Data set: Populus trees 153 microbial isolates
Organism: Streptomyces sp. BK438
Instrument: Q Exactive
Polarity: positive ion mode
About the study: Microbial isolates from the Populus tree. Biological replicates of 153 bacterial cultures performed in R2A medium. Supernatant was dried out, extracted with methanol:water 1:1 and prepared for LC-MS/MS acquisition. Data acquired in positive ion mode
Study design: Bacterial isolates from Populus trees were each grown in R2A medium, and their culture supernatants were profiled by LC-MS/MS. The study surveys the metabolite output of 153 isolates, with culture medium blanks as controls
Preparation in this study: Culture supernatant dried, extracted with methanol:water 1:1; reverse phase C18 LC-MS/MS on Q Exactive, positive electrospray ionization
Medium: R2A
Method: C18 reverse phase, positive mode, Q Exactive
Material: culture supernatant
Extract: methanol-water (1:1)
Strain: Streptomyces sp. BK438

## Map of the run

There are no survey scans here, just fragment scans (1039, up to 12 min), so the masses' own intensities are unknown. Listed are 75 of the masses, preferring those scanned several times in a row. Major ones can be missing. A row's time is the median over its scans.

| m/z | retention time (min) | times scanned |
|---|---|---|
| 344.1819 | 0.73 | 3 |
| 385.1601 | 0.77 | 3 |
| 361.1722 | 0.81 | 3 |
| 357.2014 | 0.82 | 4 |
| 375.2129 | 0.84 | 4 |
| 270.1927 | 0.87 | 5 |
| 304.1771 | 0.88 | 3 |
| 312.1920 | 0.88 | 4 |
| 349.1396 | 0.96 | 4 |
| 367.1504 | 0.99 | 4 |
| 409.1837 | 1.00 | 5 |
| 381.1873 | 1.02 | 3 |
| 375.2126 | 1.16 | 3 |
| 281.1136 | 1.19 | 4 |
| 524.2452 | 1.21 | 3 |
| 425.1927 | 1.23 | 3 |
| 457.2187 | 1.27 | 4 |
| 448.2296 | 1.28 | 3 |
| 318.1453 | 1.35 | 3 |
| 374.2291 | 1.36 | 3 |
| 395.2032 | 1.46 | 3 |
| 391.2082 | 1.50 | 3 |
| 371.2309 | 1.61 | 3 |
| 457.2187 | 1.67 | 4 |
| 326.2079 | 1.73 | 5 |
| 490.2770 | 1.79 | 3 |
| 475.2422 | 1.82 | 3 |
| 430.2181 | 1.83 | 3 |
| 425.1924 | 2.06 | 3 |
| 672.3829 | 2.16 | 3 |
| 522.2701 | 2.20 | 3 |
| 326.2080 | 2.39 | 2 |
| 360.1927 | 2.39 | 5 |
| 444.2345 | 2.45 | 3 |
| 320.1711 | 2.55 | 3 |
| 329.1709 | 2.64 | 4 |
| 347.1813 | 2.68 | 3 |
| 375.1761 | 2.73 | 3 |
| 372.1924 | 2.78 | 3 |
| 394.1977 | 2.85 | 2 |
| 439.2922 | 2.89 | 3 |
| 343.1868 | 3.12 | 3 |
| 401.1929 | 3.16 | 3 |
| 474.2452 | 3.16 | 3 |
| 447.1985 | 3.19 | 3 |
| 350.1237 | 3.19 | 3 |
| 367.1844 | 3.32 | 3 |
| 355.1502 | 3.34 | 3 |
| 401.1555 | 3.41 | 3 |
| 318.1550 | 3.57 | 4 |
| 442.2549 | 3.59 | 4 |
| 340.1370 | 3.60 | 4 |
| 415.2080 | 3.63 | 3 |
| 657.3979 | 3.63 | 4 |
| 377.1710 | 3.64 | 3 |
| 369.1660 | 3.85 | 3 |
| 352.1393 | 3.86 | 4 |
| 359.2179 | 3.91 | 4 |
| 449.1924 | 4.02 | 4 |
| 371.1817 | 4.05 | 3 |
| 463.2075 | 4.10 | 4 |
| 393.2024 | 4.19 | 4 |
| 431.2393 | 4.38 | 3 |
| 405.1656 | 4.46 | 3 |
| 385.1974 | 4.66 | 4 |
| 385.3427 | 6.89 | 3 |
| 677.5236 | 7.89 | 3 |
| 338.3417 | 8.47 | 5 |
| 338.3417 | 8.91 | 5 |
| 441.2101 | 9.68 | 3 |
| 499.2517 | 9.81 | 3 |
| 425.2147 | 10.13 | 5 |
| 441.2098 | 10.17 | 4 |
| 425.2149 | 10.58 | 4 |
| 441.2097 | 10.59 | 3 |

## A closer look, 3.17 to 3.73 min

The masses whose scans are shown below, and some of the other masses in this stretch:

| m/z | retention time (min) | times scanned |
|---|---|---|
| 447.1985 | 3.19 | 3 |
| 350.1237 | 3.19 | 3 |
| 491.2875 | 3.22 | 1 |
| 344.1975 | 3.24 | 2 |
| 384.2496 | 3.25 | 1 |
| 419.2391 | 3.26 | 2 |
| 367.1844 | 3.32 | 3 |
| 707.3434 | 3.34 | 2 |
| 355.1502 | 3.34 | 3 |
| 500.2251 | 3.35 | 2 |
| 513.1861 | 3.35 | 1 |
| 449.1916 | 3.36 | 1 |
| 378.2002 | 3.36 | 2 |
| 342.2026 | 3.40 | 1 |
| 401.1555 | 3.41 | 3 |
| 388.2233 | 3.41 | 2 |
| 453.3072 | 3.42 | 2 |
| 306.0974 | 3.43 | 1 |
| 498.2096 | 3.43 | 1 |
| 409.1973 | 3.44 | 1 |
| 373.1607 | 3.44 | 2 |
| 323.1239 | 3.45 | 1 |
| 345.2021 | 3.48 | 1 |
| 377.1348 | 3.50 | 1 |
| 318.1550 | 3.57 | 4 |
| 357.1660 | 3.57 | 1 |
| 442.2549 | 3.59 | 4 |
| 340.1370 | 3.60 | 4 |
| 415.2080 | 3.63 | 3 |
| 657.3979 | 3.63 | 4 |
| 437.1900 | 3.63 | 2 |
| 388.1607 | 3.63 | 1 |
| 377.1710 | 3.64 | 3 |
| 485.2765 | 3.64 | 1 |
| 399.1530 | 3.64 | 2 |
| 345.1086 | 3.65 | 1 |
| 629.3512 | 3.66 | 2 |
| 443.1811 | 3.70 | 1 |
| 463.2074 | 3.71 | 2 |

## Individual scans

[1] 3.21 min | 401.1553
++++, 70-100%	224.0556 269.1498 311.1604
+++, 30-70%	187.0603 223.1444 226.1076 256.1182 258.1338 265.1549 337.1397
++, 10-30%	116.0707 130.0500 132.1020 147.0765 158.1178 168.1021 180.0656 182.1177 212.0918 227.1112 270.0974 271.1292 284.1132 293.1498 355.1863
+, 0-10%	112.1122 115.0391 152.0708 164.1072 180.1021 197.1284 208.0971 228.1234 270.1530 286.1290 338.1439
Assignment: Ion C17H25N2O9+, likely [M+H]+ of C17H24N2O9; structure open. (p = 0.81).
Peak formulas, by exact mass:
  112.1122 C7H14N+
  115.0391 C5H7O3+
  116.0707 C5H10NO2+
  130.0500 C5H8NO3+
  132.1020 C6H14NO2+
  147.0765 C5H11N2O3+
  152.0708 C8H10NO2+
  158.1178 C8H16NO2+
  164.1072 C10H14NO+
  168.1021 C9H14NO2+
  180.0656 C9H10NO3+
  180.1021 C10H14NO2+
  182.1177 C10H16NO2+
  187.0603 C8H11O5+
  197.1284 C10H17N2O2+
  208.0971 C11H14NO3+ loss of C6H11NO6
  212.0918 C10H14NO4+ loss of C7H11NO5
  223.1444 C12H19N2O2+ loss of C5H6O7
  224.0556 C10H10NO5+ loss of C7H15NO4
  226.1076 C11H16NO4+ loss of C6H9NO5
  228.1234 C11H18NO4+ loss of C6H7NO5
  256.1182 C12H18NO5+ loss of C5H7NO4
  258.1338 C12H20NO5+ loss of C5H5NO4
  265.1549 C14H21N2O3+ loss of C3H4O6
  269.1498 C13H21N2O4+ loss of C4H4O5
  270.0974 C12H16NO6+ loss of C5H9NO3
  271.1292 C12H19N2O5+ loss of C5H6O4
  284.1132 C13H18NO6+ loss of C4H7NO3
  286.1290 C13H20NO6+ loss of C4H5NO3
  293.1498 C15H21N2O4+ loss of C2H4O5
  311.1604 C15H23N2O5+ loss of C2H2O4
  337.1397 C16H21N2O6+ loss of CH2O2 + H2O

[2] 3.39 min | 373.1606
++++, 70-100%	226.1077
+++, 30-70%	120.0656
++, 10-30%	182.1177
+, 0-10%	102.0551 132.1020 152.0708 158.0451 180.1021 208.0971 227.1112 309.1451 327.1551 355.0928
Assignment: Ion C16H25N2O8+, likely [M+H]+ of C16H24N2O8; structure open. (p = 0.92). Likely class: Carboxylic acids and derivatives.
Peak formulas, by exact mass:
  102.0551 C4H8NO2+
  132.1020 C6H14NO2+
  152.0708 C8H10NO2+
  158.0451 C6H8NO4+
  180.1021 C10H14NO2+ loss of C6H11NO6
  182.1177 C10H16NO2+ loss of C6H9NO6
  208.0971 C11H14NO3+ loss of C5H11NO5
  226.1077 C11H16NO4+ loss of C5H9NO4
  309.1451 C15H21N2O5+ loss of CH2O2 + H2O
  327.1551 C15H23N2O6+ loss of CH2O2

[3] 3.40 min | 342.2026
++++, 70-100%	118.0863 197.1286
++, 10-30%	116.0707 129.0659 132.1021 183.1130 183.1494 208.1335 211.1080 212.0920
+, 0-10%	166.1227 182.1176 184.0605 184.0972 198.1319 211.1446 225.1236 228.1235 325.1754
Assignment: Ion C16H28N3O5+, likely [M+H]+ of C16H27N3O5; structure open. (p = 0.80).
Peak formulas, by exact mass:
  116.0707 C5H10NO2+
  118.0863 C5H12NO2+
  129.0659 C5H9N2O2+
  132.1021 C6H14NO2+
  166.1227 C10H16NO+ loss of C6H12N2O4
  182.1176 C10H16NO2+ loss of C6H12N2O3
  183.1130 C9H15N2O2+ loss of C7H13NO3
  183.1494 C10H19N2O+ loss of C6H9NO4
  184.0605 C8H10NO4+ loss of C8H18N2O
  184.0972 C9H14NO3+ loss of C7H14N2O2
  197.1286 C10H17N2O2+ loss of C6H11NO3
  208.1335 C12H18NO2+ loss of C4H10N2O3
  211.1080 C10H15N2O3+ loss of C6H13NO2
  211.1446 C11H19N2O2+ loss of C5H9NO3
  212.0920 C10H14NO4+ loss of C6H14N2O
  225.1236 C11H17N2O3+ loss of C5H11NO2
  228.1235 C11H18NO4+ loss of C5H10N2O
  325.1754 C16H25N2O5+ loss of NH3

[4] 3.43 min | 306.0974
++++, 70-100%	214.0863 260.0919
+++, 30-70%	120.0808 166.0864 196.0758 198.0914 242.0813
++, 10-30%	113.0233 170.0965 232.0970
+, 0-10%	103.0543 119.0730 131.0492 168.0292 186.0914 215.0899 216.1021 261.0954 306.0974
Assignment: Ion formula C15H16NO6+; adduct and structure open. (p = 1.00). Likely class: Carboxylic acids and derivatives.
Peak formulas, by exact mass:
  103.0543 C8H7+
  113.0233 C5H5O3+ loss of C10H11NO3
  131.0492 C9H7O+ loss of C6H9NO5
  166.0864 C9H12NO2+ loss of C6H4O4
  168.0292 C7H6NO4+ loss of C8H10O2
  170.0965 C12H12N+ loss of C3H4O6
  186.0914 C12H12NO+ loss of C3H4O5
  196.0758 C13H10NO+ loss of C2H6O5
  198.0914 C13H12NO+ loss of C2H4O5
  214.0863 C13H12NO2+ loss of C2H4O4
  216.1021 C13H14NO2+ loss of C2H2O4
  232.0970 C13H14NO3+ loss of C2H2O3
  242.0813 C14H12NO3+ loss of CH2O2 + H2O
  260.0919 C14H14NO4+ loss of CH2O2
  306.0974 precursor

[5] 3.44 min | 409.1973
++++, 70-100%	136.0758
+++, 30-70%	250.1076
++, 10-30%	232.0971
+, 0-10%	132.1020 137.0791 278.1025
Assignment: Ion C20H29N2O7+, likely [M+H]+ of C20H28N2O7; structure open. (p = 0.99). Likely class: Carboxylic acids and derivatives.
Peak formulas, by exact mass:
  132.1020 C6H14NO2+
  136.0758 C8H10NO+
  232.0971 C13H14NO3+ loss of C7H15NO4
  250.1076 C13H16NO4+ loss of C7H13NO3
  278.1025 C14H16NO5+ loss of C6H13NO2

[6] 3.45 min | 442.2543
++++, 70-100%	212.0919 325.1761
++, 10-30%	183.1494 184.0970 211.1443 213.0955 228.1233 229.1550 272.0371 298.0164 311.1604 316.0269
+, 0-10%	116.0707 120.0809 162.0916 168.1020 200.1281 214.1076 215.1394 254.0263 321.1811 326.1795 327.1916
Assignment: Ion C21H36N3O7+, likely [M+H]+ of C21H35N3O7; structure open. (p = 0.94).
Peak formulas, by exact mass:
  116.0707 C5H10NO2+
  162.0916 C10H12NO+
  168.1020 C9H14NO2+
  183.1494 C10H19N2O+
  184.0970 C9H14NO3+
  200.1281 C10H18NO3+
  211.1443 C11H19N2O2+
  212.0919 C10H14NO4+
  214.1076 C10H16NO4+
  215.1394 C10H19N2O3+
  228.1233 C11H18NO4+
  229.1550 C11H21N2O3+
  311.1604 C15H23N2O5+ loss of C6H13NO2
  321.1811 C17H25N2O4+ loss of C4H11NO3
  325.1761 C16H25N2O5+ loss of C5H11NO2
  327.1916 C16H27N2O5+ loss of C5H9NO2

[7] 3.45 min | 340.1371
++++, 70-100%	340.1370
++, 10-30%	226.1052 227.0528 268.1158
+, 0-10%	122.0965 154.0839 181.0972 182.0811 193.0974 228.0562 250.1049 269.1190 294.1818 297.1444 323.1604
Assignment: Ion C14H23NNaO7+, likely [M+Na]+ of C14H23NO7; structure open. (p = 0.94). Likely class: Carboxylic acids and derivatives.
Peak formulas, by exact mass:
  122.0965 C8H12N+
  154.0839 C6H13NNaO2+ loss of C8H10O5
  182.0811 C9H12NO3+ loss of C5H11NaO4
  226.1052 C9H17NNaO4+ loss of C5H6O3
  227.0528 C8H12NaO6+ loss of C6H11NO
  250.1049 C11H17NNaO4+ loss of C3H6O3
  268.1158 C11H19NNaO5+ loss of C3H4O2
  340.1370 precursor

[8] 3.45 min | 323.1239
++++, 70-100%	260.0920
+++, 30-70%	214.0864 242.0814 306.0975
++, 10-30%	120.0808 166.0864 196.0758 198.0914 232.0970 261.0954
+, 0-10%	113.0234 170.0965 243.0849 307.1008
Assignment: Ion formula C15H19N2O6+; adduct and structure open. (p = 1.00).
Peak formulas, by exact mass:
  113.0234 C5H5O3+
  166.0864 C9H12NO2+ loss of C6H7NO4
  170.0965 C12H12N+ loss of C3H7NO6
  196.0758 C13H10NO+
  198.0914 C13H12NO+ loss of C2H7NO5
  214.0864 C13H12NO2+ loss of C2H7NO4
  232.0970 C13H14NO3+ loss of C2H5NO3
  242.0814 C14H12NO3+
  260.0920 C14H14NO4+ loss of CH5NO2
  306.0975 C15H16NO6+ loss of NH3

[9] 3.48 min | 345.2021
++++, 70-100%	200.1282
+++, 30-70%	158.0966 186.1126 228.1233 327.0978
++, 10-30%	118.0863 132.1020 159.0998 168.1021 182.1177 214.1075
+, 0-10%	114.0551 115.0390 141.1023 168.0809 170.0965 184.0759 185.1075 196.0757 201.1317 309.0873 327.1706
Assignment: Ion C16H29N2O6+, likely [M+H]+ of C16H28N2O6; structure open. (p = 0.97). Likely class: Carboxylic acids and derivatives.
Peak formulas, by exact mass:
  114.0551 C5H8NO2+
  115.0390 C5H7O3+
  118.0863 C5H12NO2+
  132.1020 C6H14NO2+
  141.1023 C7H13N2O+
  158.0966 C11H12N+
  168.0809 C12H10N+
  168.1021 C9H14NO2+ loss of C7H15NO4
  170.0965 C12H12N+
  182.1177 C10H16NO2+ loss of C6H13NO4
  184.0759 C12H10NO+
  185.1075 C12H13N2+
  186.1126 C9H16NO3+ loss of C7H13NO3
  200.1282 C10H18NO3+ loss of C6H11NO3
  214.1075 C10H16NO4+ loss of C6H13NO2
  228.1233 C11H18NO4+ loss of C5H11NO2

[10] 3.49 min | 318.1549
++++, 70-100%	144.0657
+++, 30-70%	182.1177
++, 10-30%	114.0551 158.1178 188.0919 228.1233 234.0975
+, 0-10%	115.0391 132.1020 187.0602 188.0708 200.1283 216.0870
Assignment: Elutes with scan 7, and together they fit one molecule, C14H23NO7, as [M+Na]+ there and [M+H]+ here. So this ion is probably C14H24NO7+.
Peak formulas, by exact mass:
  114.0551 C5H8NO2+
  115.0391 C5H7O3+
  132.1020 C6H14NO2+ loss of C8H10O5
  144.0657 C6H10NO3+ loss of C8H14O4
  158.1178 C8H16NO2+ loss of C6H8O5
  182.1177 C10H16NO2+ loss of C4H8O5
  187.0602 C8H11O5+ loss of C6H13NO2
  188.0708 C11H10NO2+
  188.0919 C8H14NO4+ loss of C6H10O3
  200.1283 C10H18NO3+ loss of C4H6O4
  216.0870 C9H14NO5+ loss of C5H10O2
  228.1233 C11H18NO4+ loss of C3H6O3
  234.0975 C9H16NO6+ loss of C5H8O

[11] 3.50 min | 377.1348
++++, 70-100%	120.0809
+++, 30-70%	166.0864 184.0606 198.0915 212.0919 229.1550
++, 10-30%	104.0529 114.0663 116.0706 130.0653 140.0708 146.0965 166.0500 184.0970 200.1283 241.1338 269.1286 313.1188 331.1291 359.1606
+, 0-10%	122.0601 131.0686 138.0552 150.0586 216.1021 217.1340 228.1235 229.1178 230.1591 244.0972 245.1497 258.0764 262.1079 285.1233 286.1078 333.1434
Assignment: Ion formula probably C18H21N2O7+. (p = 0.56).
Peak formulas, by exact mass:
  116.0706 C5H10NO2+
  122.0601 C7H8NO+
  130.0653 C9H8N+
  138.0552 C7H8NO2+
  140.0708 C7H10NO2+
  146.0965 C10H12N+
  166.0500 C8H8NO3+
  166.0864 C9H12NO2+
  184.0606 C8H10NO4+ loss of C10H11NO3
  184.0970 C9H14NO3+ loss of C9H7NO4
  198.0915 C13H12NO+ loss of C5H9NO6
  212.0919 C10H14NO4+ loss of C8H7NO3
  216.1021 C13H14NO2+ loss of C5H7NO5
  217.1340 C13H17N2O+ loss of C5H4O6
  229.1178 C10H17N2O4+ loss of C8H4O3
  241.1338 C15H17N2O+ loss of C3H4O6
  244.0972 C14H14NO3+ loss of C4H7NO4
  258.0764 C14H12NO4+ loss of C4H9NO3
  262.1079 C14H16NO4+ loss of C4H5NO3
  269.1286 C16H17N2O2+ loss of C2H4O5
  285.1233 C16H17N2O3+ loss of C2H4O4
  286.1078 C16H16NO4+ loss of C2H5NO3
  313.1188 C17H17N2O4+ loss of CH2O2 + H2O
  331.1291 C17H19N2O5+ loss of CH2O2

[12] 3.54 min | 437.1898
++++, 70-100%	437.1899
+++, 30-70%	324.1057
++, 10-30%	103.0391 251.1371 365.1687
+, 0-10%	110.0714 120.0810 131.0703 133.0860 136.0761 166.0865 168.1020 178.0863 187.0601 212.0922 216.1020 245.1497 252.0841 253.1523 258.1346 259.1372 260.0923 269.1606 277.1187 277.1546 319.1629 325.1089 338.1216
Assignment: Ion C19H30N2NaO8+, likely [M+Na]+ of C19H30N2O8; structure open. (p = 0.93).
Peak formulas, by exact mass:
  103.0391 C4H7O3+
  131.0703 C6H11O3+
  133.0860 C6H13O3+
  136.0761 C8H10NO+
  166.0865 C9H12NO2+
  168.1020 C9H14NO2+
  178.0863 C10H12NO2+
  187.0601 C8H11O5+
  212.0922 C10H14NO4+
  216.1020 C13H14NO2+
  245.1497 C11H21N2O4+ loss of C8H9NaO4
  251.1371 C11H20N2NaO3+ loss of C8H10O5
  252.0841 C10H15NNaO5+ loss of C9H15NO3
  253.1523 C11H22N2NaO3+ loss of C8H8O5
  258.1346 C12H20NO5+ loss of C7H10NNaO3
  269.1606 C11H25O7+ loss of C8H5N2NaO
  277.1187 C14H17N2O4+
  277.1546 C15H21N2O3+ loss of C4H9NaO5
  319.1629 C15H24N2NaO4+ loss of C4H6O4
  324.1057 C13H19NNaO7+ loss of C6H11NO
  338.1216 C14H21NNaO7+ loss of C5H9NO
  365.1687 C16H26N2NaO6+ loss of C3H4O2
  437.1899 precursor

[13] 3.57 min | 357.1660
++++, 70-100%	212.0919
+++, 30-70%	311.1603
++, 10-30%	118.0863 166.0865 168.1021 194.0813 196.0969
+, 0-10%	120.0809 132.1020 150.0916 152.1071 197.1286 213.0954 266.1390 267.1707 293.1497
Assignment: Ion C16H25N2O7+, likely [M+H]+ of C16H24N2O7; structure open. (p = 0.97). Likely class: Carboxylic acids and derivatives.
Peak formulas, by exact mass:
  118.0863 C5H12NO2+
  132.1020 C6H14NO2+
  150.0916 C9H12NO+
  152.1071 C9H14NO+
  166.0865 C9H12NO2+ loss of C7H13NO5
  168.1021 C9H14NO2+ loss of C7H11NO5
  194.0813 C10H12NO3+ loss of C6H13NO4
  196.0969 C10H14NO3+ loss of C6H11NO4
  197.1286 C10H17N2O2+ loss of C6H8O5
  212.0919 C10H14NO4+ loss of C6H11NO3
  266.1390 C14H20NO4+ loss of C2H5NO3
  267.1707 C14H23N2O3+ loss of C2H2O4
  293.1497 C15H21N2O4+ loss of CH2O2 + H2O
  311.1603 C15H23N2O5+ loss of CH2O2

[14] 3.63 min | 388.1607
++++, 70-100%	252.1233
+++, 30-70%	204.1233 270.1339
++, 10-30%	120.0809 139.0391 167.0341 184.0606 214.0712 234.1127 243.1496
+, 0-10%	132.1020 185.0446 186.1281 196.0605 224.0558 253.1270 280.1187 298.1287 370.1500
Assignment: Ion formula C17H26NO9+; adduct and structure open. (p = 0.96). Likely class: Carboxylic acids and derivatives.
Peak formulas, by exact mass:
  132.1020 C6H14NO2+
  139.0391 C7H7O3+
  167.0341 C8H7O4+
  184.0606 C8H10NO4+
  185.0446 C8H9O5+
  186.1281 C13H16N+
  196.0605 C9H10NO4+ loss of C8H16O5
  204.1233 C9H18NO4+ loss of C8H8O5
  214.0712 C9H12NO5+ loss of C8H14O4
  224.0558 C10H10NO5+ loss of C7H16O4
  234.1127 C13H16NO3+ loss of C4H10O6
  252.1233 C13H18NO4+ loss of C4H8O5
  270.1339 C13H20NO5+ loss of C4H6O4
  280.1187 C14H18NO5+ loss of C3H8O4
  298.1287 C14H20NO6+ loss of C3H6O3
  370.1500 C17H24NO8+ loss of H2O

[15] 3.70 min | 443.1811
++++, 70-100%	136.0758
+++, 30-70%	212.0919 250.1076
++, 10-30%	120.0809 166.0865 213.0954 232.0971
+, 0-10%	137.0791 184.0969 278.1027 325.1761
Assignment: Ion C23H27N2O7+, likely [M+H]+ of C23H26N2O7; structure open. (p = 1.00).
Peak formulas, by exact mass:
  136.0758 C8H10NO+
  166.0865 C9H12NO2+
  184.0969 C9H14NO3+
  212.0919 C10H14NO4+
  232.0971 C13H14NO3+
  250.1076 C13H16NO4+ loss of C10H11NO3
  278.1027 C14H16NO5+ loss of C9H11NO2

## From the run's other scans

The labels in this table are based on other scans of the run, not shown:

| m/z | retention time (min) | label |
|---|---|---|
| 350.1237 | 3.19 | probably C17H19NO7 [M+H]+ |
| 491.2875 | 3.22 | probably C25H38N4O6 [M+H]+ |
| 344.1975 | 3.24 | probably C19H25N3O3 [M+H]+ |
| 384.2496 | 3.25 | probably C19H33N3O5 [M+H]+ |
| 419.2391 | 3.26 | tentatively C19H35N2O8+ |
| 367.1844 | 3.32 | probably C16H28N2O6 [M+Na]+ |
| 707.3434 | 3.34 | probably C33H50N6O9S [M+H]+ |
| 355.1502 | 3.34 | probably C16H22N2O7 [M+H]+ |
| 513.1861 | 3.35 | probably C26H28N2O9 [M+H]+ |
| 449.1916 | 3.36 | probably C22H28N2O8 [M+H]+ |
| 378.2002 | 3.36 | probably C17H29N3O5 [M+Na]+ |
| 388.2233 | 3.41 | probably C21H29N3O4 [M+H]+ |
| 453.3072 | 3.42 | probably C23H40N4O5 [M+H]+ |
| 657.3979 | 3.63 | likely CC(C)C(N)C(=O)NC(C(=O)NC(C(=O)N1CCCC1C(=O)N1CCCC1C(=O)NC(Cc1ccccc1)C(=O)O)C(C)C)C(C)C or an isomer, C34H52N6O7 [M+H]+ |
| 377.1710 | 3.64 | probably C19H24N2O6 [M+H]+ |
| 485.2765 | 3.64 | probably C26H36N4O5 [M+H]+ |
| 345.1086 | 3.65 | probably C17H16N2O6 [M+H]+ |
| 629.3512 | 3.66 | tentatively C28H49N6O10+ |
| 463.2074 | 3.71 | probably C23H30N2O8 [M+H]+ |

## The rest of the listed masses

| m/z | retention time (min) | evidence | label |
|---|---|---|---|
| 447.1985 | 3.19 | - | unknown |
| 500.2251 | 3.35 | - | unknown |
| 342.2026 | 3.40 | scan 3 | probably C16H27N3O5 [M+H]+ |
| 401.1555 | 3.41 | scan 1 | probably C17H24N2O9 [M+H]+ |
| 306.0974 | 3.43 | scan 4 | C15H16NO6+ |
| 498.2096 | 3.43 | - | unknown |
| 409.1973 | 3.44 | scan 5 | probably C20H28N2O7 [M+H]+ |
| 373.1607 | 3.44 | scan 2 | probably C16H24N2O8 [M+H]+ |
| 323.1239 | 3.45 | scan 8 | C15H19N2O6+ |
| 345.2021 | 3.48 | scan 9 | probably C16H28N2O6 [M+H]+ |
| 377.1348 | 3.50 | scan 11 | tentatively C18H21N2O7+ |
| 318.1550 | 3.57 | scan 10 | probably C14H23NO7 [M+H]+ |
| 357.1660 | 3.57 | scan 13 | probably C16H24N2O7 [M+H]+ |
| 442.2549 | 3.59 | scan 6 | probably C21H35N3O7 [M+H]+ |
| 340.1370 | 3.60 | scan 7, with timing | probably [M+Na]+ of the molecule that gives 318.1550 (C14H23NO7) |
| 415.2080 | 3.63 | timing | probably [M+H]+ of the molecule that gives 437.1900 (C19H30N2O8) |
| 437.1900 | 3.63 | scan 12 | probably C19H30N2O8 [M+Na]+ |
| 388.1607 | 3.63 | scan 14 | C17H26NO9+ |
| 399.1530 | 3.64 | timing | probably [M+Na]+ of the molecule that gives 377.1710 (C19H24N2O6) |
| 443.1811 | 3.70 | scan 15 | probably C23H26N2O7 [M+H]+ |

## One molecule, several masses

- At 3.57 min, 2 masses probably come from one molecule, C14H23NO7: 318.1550 [M+H]+ and 340.1370 [M+Na]+.
- At 3.63 min, 2 masses probably come from one molecule, C19H30N2O8: 437.1900 [M+Na]+ and 415.2080 [M+H]+.
- At 3.64 min, 2 masses probably come from one molecule, C19H24N2O6: 377.1710 [M+H]+ and 399.1530 [M+Na]+.